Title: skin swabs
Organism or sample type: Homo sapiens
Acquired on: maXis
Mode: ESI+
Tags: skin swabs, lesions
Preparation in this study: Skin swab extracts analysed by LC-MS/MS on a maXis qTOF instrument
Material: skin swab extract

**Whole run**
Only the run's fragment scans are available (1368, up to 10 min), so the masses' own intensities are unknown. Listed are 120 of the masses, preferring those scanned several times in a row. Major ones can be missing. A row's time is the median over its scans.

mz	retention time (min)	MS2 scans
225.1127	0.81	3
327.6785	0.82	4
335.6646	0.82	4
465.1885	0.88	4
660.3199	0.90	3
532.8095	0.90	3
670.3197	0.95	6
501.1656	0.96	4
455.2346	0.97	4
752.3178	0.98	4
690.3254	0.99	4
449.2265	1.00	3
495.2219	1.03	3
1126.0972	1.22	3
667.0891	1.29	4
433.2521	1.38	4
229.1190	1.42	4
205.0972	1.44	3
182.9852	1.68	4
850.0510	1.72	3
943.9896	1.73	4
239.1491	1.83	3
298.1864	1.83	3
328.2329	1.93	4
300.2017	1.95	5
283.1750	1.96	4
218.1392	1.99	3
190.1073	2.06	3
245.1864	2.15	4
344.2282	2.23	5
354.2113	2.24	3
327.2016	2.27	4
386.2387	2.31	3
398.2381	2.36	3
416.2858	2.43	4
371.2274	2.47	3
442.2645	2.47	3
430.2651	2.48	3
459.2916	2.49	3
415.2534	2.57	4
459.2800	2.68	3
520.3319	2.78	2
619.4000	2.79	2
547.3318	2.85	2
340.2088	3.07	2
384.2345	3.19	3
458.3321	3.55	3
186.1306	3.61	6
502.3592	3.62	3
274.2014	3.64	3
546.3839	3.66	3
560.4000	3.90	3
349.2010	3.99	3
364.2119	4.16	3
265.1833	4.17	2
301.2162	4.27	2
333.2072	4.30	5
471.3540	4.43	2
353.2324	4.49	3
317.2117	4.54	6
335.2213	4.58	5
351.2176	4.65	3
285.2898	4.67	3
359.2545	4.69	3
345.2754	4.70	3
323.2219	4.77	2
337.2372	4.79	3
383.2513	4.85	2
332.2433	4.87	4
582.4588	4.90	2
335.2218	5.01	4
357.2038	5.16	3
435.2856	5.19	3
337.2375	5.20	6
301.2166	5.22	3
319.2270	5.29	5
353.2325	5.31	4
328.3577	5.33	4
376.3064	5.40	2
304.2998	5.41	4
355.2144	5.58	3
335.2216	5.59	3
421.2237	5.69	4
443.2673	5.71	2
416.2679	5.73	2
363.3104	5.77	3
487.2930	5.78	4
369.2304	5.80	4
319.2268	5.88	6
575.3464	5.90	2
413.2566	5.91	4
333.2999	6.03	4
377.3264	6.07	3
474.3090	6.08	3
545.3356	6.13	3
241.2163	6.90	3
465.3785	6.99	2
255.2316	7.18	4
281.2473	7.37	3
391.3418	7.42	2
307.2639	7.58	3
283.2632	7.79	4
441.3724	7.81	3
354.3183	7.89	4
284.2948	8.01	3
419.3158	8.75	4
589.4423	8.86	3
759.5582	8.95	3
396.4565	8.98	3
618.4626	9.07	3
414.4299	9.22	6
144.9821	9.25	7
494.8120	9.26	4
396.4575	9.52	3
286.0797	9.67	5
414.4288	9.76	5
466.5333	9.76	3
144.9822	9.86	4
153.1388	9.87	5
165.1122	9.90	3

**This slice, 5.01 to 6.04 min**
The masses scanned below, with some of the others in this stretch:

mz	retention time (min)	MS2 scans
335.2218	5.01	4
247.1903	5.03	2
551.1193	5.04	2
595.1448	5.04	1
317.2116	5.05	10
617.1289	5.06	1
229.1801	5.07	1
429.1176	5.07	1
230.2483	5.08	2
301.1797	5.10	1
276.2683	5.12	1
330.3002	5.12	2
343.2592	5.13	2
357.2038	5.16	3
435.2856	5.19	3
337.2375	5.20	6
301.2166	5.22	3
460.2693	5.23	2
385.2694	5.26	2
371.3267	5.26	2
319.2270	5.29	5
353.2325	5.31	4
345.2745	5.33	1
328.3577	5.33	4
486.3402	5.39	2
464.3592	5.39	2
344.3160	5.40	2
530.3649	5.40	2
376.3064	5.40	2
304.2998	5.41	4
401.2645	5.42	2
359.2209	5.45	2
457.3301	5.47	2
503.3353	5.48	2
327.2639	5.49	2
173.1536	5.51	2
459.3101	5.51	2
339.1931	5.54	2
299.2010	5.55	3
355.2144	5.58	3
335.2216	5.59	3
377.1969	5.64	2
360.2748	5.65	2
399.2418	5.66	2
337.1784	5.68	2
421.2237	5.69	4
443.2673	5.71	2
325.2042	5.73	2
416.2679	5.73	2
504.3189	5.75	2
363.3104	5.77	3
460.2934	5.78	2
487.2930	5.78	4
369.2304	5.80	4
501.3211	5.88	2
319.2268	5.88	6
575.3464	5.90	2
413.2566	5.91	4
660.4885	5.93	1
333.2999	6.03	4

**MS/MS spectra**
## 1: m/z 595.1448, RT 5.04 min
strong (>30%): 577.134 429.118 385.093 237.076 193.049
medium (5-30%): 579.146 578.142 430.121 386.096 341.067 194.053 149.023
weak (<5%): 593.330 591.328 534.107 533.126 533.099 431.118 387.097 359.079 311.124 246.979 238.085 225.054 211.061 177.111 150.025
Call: [M+H]+ of C30H26O13; best candidate, uncertain: O=C(O)c1ccc(C(=O)OCCOC(=O)c2ccc(C(=O)OCCOC(=O)c3ccc(C(=O)OCCO)cc3)cc2)cc1.
Annotated peaks: 577.134 C30H25O12+; 429.118 C22H21O9+; 237.076 C12H13O5+; 211.061 C10H11O5+; 193.049 C10H9O4+; 149.023 C8H5O3+
Candidates for C30H26O13 [M+H]+, with the chance of each: O=C(O)c1ccc(C(=O)OCCOC(=O)c2ccc(C(=O)OCCOC(=O)c3ccc(C(=O)OCCO)cc3)cc2)cc1: 0.60; something else: 0.40

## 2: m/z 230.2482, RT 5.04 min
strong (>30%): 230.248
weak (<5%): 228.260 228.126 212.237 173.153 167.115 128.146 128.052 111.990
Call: Tentative composition C14H32NO+.

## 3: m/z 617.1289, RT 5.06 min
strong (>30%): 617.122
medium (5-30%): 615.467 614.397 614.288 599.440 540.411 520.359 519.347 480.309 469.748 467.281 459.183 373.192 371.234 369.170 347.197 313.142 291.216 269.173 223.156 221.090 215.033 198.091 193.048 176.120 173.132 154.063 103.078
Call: Appears at about the same time as scan 1, and the two masses fit one molecule, C30H26O13, as [M+H]+ there and [M+Na]+ here. That would make the ion C30H26NaO13+.

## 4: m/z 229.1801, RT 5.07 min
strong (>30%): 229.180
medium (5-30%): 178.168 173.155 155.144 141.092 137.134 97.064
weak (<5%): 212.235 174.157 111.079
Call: Tentative composition C13H25O3+.
Annotated peaks: 229.180 C13H25O3+ precursor; 173.155 C10H21O2+; 155.144 C10H19O+; 141.092 C8H13O2+; 111.079 C7H11O+; 97.064 C6H9O+
Candidates for C13H24O3 [M+H]+, with the chance of each: CCCCCCCCCC(=O)OCC1CO1: 0.04; CCC(=O)OCC=C(C)CCCC(C)CO (in silico): 0.03; something else: 0.93

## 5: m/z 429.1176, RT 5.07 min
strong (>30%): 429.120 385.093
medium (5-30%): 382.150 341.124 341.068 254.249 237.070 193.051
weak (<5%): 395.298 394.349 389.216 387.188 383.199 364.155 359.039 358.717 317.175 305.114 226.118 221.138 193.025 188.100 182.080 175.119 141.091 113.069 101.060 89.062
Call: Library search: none. Candidate ion formulas, none certain: C22H21O9+ 0.40.

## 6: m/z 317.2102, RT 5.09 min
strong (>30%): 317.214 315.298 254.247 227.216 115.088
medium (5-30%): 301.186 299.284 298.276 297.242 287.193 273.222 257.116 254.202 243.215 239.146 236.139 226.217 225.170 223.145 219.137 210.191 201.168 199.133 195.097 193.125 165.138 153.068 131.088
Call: Tentative composition C20H29O3+. This scan alone may not settle the call. Much of the strong signal is not assigned to this ion.

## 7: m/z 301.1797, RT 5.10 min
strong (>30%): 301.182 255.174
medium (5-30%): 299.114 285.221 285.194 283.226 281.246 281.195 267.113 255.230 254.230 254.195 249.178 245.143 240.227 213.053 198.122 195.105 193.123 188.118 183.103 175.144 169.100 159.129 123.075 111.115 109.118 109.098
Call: Tentative composition C19H25O3+. Much of the strong signal is not assigned to this ion.

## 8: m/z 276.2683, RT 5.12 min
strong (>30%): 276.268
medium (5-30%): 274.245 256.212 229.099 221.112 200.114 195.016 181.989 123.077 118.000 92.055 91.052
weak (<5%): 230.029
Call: Tentative composition C19H34N+. This scan alone may not settle the call.

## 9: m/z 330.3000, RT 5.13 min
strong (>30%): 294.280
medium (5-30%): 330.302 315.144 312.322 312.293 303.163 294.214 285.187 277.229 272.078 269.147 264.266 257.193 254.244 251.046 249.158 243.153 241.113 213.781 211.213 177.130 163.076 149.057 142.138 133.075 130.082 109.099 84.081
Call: Tentative composition C19H40NO3+.
Annotated peaks: 330.302 C19H40NO3+ precursor; 312.293 C19H38NO2+; 294.280 C19H36NO+; 264.266 C18H34N+; 84.081 C5H10N+

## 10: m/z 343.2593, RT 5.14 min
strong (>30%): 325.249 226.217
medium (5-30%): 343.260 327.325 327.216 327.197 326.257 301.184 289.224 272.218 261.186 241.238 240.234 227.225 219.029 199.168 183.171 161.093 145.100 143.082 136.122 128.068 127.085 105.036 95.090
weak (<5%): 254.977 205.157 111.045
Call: C18H35N2O4+; most likely C18H34N2O4 as [M+H]+. No structure assigned. Class: Carboxylic acids and derivatives. This scan alone may not settle the call.
Annotated peaks: 343.260 C18H35N2O4+ precursor; 325.249 C18H33N2O3+; 261.186 C17H25O2+; 240.234 C15H30NO+; 226.217 C14H28NO+; 199.168 C12H23O2+; 161.093 C6H13N2O3+; 145.100 C11H13+; 143.082 C6H11N2O2+; 127.085 C6H11N2O+; 111.045 C6H7O2+

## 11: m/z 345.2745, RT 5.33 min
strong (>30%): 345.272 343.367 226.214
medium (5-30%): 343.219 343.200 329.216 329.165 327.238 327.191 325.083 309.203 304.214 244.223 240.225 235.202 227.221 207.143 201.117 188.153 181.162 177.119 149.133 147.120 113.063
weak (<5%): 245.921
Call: Tentatively CCCCCCCCCCCC(=O)NCCN(CCO)CC(=O)O or a related isomer (C18H36N2O4, [M+H]+).

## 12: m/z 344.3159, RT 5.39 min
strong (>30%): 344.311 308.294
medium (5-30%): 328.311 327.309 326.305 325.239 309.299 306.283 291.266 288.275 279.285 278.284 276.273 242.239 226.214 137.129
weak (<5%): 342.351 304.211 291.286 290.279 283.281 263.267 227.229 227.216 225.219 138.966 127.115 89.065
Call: C20H42NO3+; most likely C20H41NO3 as [M+H]+. No structure assigned.
Annotated peaks: 344.311 C20H42NO3+ precursor; 326.305 C20H40NO2+; 308.294 C20H38NO+; 291.266 C20H35O+; 278.284 C19H36N+; 226.214 C14H28NO+; 225.219 C15H29O+

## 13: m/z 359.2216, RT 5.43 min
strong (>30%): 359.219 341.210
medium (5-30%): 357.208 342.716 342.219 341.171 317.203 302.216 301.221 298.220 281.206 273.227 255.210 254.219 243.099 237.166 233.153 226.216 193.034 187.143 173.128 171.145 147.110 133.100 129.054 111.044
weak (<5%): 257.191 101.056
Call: C20H32NaO4+; most likely C20H32O4 as [M+Na]+. No structure assigned. Another ion of the same compound would help confirm this.
Annotated peaks: 359.219 C20H32NaO4+ precursor; 341.210 C20H30NaO3+; 257.191 C18H25O+; 243.099 C13H16NaO3+; 111.044 C6H7O2+

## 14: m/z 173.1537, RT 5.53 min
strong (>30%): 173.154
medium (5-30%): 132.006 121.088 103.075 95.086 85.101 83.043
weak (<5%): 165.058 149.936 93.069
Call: C10H21O2+; most likely C10H20O2 as [M+H]+. No structure assigned.
Annotated peaks: 173.154 C10H21O2+ precursor; 103.075 C5H11O2+; 95.086 C7H11+; 93.069 C7H9+; 85.101 C6H13+
Candidates for C10H20O2 [M+H]+, with the chance of each: 2-Methylbutyl isovalerate, CCC(C)COC(=O)CC(C)C: 0.32; 3-Methylbutyl 2-methylbutanoate, CCC(C)C(=O)OCCC(C)C: 0.06; Pentyl 3-methylbutanoate, CCCCCOC(=O)CC(C)C: 0.05; Pentyl pentanoate, CCCCCOC(=O)CCCC: 0.04; Isoamyl valerate, CCCCC(=O)OCCC(C)C: 0.04; something else: 0.49

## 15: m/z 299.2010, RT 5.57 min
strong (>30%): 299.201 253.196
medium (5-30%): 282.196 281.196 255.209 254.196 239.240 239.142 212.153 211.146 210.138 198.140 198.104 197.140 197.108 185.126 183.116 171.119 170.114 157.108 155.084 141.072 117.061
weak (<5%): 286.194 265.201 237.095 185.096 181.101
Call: The ion is C20H27O2+.
Annotated peaks: 299.201 C20H27O2+ precursor; 255.209 C19H27+; 253.196 C19H25+; 239.142 C17H19O+; 211.146 C16H19+; 185.096 C13H13O+; 183.116 C14H15+; 181.101 C14H13+; 155.084 C12H11+

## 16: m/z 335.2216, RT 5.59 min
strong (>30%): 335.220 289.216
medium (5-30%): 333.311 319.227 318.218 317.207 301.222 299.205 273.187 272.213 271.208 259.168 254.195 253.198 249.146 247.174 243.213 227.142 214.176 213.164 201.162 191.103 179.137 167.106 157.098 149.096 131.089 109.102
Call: C20H31O4+; most likely C20H30O4 as [M+H]+. No structure assigned.
Annotated peaks: 335.220 C20H31O4+ precursor; 317.207 C20H29O3+; 289.216 C19H29O2+; 273.187 C18H25O2+; 271.208 C19H27O+; 259.168 C17H23O2+; 249.146 C15H21O3+; 243.213 C18H27+; 213.164 C16H21+; 201.162 C15H21+; 167.106 C10H15O2+; 149.096 C10H13O+; 109.102 C8H13+

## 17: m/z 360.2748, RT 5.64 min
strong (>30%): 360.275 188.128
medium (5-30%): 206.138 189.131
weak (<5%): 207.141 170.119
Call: C19H38NO5+; most likely C19H37NO5 as [M+H]+. No structure assigned. Class: Fatty Acyls.
Annotated peaks: 360.275 C19H38NO5+ precursor; 206.138 C9H20NO4+; 188.128 C9H18NO3+
Candidates for C19H37NO5 [M+H]+, with the chance of each: CCCCCCCCCC(=O)OCCCNC(=O)C(O)C(C)(C)CO (in silico): 0.18; something else: 0.82

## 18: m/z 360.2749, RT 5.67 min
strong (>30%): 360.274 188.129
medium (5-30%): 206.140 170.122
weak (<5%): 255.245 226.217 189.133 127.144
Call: C19H38NO5+; most likely C19H37NO5 as [M+H]+. No structure assigned. Class: Fatty Acyls.
Annotated peaks: 360.274 C19H38NO5+ precursor; 206.140 C9H20NO4+; 188.129 C9H18NO3+
Candidates for C19H37NO5 [M+H]+, with the chance of each: CCCCCCCCCC(=O)OCCCNC(=O)C(O)C(C)(C)CO (in silico): 0.18; something else: 0.82

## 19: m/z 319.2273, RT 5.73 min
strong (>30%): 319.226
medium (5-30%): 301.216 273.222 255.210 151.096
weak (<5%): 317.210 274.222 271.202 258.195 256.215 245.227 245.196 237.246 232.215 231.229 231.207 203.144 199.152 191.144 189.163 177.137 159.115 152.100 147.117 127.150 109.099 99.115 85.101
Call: The ion is C20H31O3+.
Annotated peaks: 319.226 C20H31O3+ precursor; 301.216 C20H29O2+; 273.222 C19H29O+; 255.210 C19H27+; 245.227 C18H29+; 203.144 C14H19O+; 191.144 C13H19O+; 189.163 C14H21+; 159.115 C12H15+; 147.117 C11H15+; 109.099 C8H13+; 85.101 C6H13+

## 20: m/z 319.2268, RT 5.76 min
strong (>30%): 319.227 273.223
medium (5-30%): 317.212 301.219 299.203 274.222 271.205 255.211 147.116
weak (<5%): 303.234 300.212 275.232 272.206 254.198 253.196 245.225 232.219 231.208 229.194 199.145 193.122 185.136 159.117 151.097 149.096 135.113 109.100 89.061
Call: The ion is C20H31O3+.
Annotated peaks: 319.227 C20H31O3+ precursor; 301.219 C20H29O2+; 273.223 C19H29O+; 271.205 C19H27O+; 255.211 C19H27+; 253.196 C19H25+; 245.225 C18H29+; 231.208 C17H27+; 229.194 C17H25+; 193.122 C12H17O2+; 159.117 C12H15+; 149.096 C10H13O+; 147.116 C11H15+; 109.100 C8H13+

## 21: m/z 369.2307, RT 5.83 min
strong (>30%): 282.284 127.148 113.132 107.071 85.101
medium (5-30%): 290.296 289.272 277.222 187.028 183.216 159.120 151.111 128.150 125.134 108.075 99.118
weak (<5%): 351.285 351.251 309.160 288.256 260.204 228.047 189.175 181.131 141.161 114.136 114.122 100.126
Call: C17H37O6S+; most likely C17H36O6S as [M+H]+. No structure assigned. Class: Organic sulfuric acids and derivatives.
Annotated peaks: 289.272 C17H37O3+; 277.222 C15H33O2S+; 187.028 C4H11O6S+; 159.120 C9H19S+; 151.111 C10H15O+; 127.148 C9H19+; 125.134 C9H17+; 113.132 C8H17+; 107.071 C4H11O3+; 99.118 C7H15+; 85.101 C6H13+
Candidates for C17H36O6S [M+H]+, with the chance of each: 2-(2-tridecoxyethoxy)ethyl hydrogen sulfate, CCCCCCCCCCCCCOCCOCCOS(=O)(=O)O: 0.27; 2-(2-tridecan-2-yloxyethoxy)ethyl hydrogen sulfate, CCCCCCCCCCCC(C)OCCOCCOS(=O)(=O)O: 0.07; something else: 0.66

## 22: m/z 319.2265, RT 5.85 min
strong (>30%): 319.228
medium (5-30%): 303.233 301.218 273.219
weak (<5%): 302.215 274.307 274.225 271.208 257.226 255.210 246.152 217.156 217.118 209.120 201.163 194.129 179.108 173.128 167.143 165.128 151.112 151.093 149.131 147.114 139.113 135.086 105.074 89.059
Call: The ion is C20H31O3+.
Annotated peaks: 319.228 C20H31O3+ precursor; 301.218 C20H29O2+; 273.219 C19H29O+; 271.208 C19H27O+; 257.226 C19H29+; 255.210 C19H27+; 217.156 C15H21O+; 201.163 C15H21+; 179.108 C11H15O2+; 167.143 C11H19O+; 165.128 C11H17O+; 151.112 C10H15O+; 149.131 C11H17+; 139.113 C9H15O+

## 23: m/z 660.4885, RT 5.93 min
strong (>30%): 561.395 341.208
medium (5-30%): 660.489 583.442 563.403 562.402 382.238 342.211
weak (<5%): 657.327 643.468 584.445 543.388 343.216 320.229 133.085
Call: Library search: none. Candidate ion formulas, none certain: C36H71NO7P+ 0.09.

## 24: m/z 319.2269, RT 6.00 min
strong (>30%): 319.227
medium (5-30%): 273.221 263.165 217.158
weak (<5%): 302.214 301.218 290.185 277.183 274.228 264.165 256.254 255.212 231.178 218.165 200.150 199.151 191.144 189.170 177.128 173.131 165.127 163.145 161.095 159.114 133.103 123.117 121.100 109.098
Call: C20H31O3+; most likely C20H30O3 as [M+H]+. No structure assigned. Class: Prenol lipids.
Annotated peaks: 319.227 C20H31O3+ precursor; 301.218 C20H29O2+; 273.221 C19H29O+; 263.165 C16H23O3+; 255.212 C19H27+; 217.158 C15H21O+; 191.144 C13H19O+; 177.128 C12H17O+; 173.131 C13H17+; 165.127 C11H17O+; 161.095 C11H13O+; 123.117 C9H15+; 121.100 C9H13+

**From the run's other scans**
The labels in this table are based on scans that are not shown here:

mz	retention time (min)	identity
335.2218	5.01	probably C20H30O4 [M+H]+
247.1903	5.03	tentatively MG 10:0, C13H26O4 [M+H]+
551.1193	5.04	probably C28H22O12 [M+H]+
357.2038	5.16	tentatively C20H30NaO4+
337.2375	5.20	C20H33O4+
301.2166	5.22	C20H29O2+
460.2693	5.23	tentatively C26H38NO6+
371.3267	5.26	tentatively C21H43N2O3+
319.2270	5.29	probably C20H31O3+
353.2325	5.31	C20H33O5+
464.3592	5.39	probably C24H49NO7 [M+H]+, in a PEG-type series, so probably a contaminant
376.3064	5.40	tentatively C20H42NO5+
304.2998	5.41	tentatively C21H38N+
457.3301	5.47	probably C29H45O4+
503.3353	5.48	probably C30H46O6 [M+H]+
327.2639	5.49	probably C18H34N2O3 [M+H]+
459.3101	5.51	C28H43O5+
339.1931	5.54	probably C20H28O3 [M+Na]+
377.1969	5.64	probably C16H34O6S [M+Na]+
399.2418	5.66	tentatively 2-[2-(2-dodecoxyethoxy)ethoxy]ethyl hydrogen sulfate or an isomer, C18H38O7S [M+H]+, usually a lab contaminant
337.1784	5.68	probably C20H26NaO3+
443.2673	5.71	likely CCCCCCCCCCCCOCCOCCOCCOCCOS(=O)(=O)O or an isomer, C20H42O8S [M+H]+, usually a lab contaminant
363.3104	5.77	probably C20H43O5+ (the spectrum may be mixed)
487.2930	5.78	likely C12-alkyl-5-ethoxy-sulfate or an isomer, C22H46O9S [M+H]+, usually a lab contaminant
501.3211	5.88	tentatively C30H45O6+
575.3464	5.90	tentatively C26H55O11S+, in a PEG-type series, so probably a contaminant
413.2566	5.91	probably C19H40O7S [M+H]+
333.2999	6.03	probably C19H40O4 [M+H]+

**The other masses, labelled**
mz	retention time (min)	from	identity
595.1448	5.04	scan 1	tentatively O=C(O)c1ccc(C(=O)OCCOC(=O)c2ccc(C(=O)OCCOC(=O)c3ccc(C(=O)OCCO)cc3)cc2)cc1, C30H26O13 [M+H]+, usually a lab contaminant
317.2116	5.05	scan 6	tentatively C20H29O3+ (the spectrum may be mixed)
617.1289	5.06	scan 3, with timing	probably [M+Na]+ of the molecule that gives 595.1448 (C30H26O13), usually a lab contaminant
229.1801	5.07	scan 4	tentatively C13H25O3+
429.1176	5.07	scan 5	unassigned
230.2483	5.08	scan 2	tentatively C14H32NO+
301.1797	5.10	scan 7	tentatively C19H25O3+ (the spectrum may be mixed)
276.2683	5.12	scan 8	tentatively C19H34N+
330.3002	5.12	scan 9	tentatively C19H40NO3+
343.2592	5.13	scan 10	probably C18H34N2O4 [M+H]+
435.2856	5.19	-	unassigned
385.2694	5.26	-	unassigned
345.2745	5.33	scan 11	tentatively CCCCCCCCCCCC(=O)NCCN(CCO)CC(=O)O or an isomer, C18H36N2O4 [M+H]+, usually a lab contaminant
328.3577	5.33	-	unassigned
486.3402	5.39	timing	probably [M+Na]+ of the molecule that gives 464.3592 (C24H49NO7), in a PEG-type series, so probably a contaminant
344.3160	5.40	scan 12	probably C20H41NO3 [M+H]+
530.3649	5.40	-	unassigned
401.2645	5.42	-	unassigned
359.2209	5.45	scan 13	probably C20H32O4 [M+Na]+
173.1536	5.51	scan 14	probably C10H20O2 [M+H]+
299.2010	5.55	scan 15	C20H27O2+
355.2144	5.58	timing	probably [M+H]+ of the molecule that gives 377.1969 (C16H34O6S)
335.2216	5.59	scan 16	probably C20H30O4 [M+H]+
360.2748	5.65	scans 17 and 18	probably C19H37NO5 [M+H]+
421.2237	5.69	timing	probably [M+Na]+ of the molecule that gives 399.2418 (C18H38O7S), usually a lab contaminant
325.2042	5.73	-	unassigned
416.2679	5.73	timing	probably [M+NH4]+ of the molecule that gives 399.2418 (C18H38O7S), usually a lab contaminant
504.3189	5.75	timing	probably [M+NH4]+ of the molecule that gives 487.2930 (likely C12-alkyl-5-ethoxy-sulfate or an isomer), usually a lab contaminant
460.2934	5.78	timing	probably [M+NH4]+ of the molecule that gives 443.2673 (likely CCCCCCCCCCCCOCCOCCOCCOCCOS(=O)(=O)O or an isomer), usually a lab contaminant
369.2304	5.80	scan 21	probably C17H36O6S [M+H]+
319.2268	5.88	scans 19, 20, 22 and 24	probably C20H30O3 [M+H]+
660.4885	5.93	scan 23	unassigned

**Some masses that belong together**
- At 5.04 min, 2 masses probably come from one molecule, tentatively O=C(O)c1ccc(C(=O)OCCOC(=O)c2ccc(C(=O)OCCOC(=O)c3ccc(C(=O)OCCO)cc3)cc2)cc1 (C30H26O13), usually a lab contaminant: 595.1448 [M+H]+ and 617.1289 [M+Na]+.
- At 5.39 min, 2 masses probably come from one molecule, C24H49NO7, in a PEG-type series, so probably a contaminant: 464.3592 [M+H]+ and 486.3402 [M+Na]+.
- At 5.64 min, 2 masses probably come from one molecule, C16H34O6S: 377.1969 [M+Na]+ and 355.2144 [M+H]+.
- At 5.66 min, 3 masses probably come from one molecule, tentatively 2-[2-(2-dodecoxyethoxy)ethoxy]ethyl hydrogen sulfate or an isomer (C18H38O7S), usually a lab contaminant: 399.2418 [M+H]+, 421.2237 [M+Na]+ and 416.2679 [M+NH4]+.
- At 5.71 min, 2 masses probably come from one molecule, likely CCCCCCCCCCCCOCCOCCOCCOCCOS(=O)(=O)O or an isomer (C20H42O8S), usually a lab contaminant: 443.2673 [M+H]+ and 460.2934 [M+NH4]+.
- At 5.78 min, 2 masses probably come from one molecule, likely C12-alkyl-5-ethoxy-sulfate or an isomer (C22H46O9S), usually a lab contaminant: 487.2930 [M+H]+ and 504.3189 [M+NH4]+.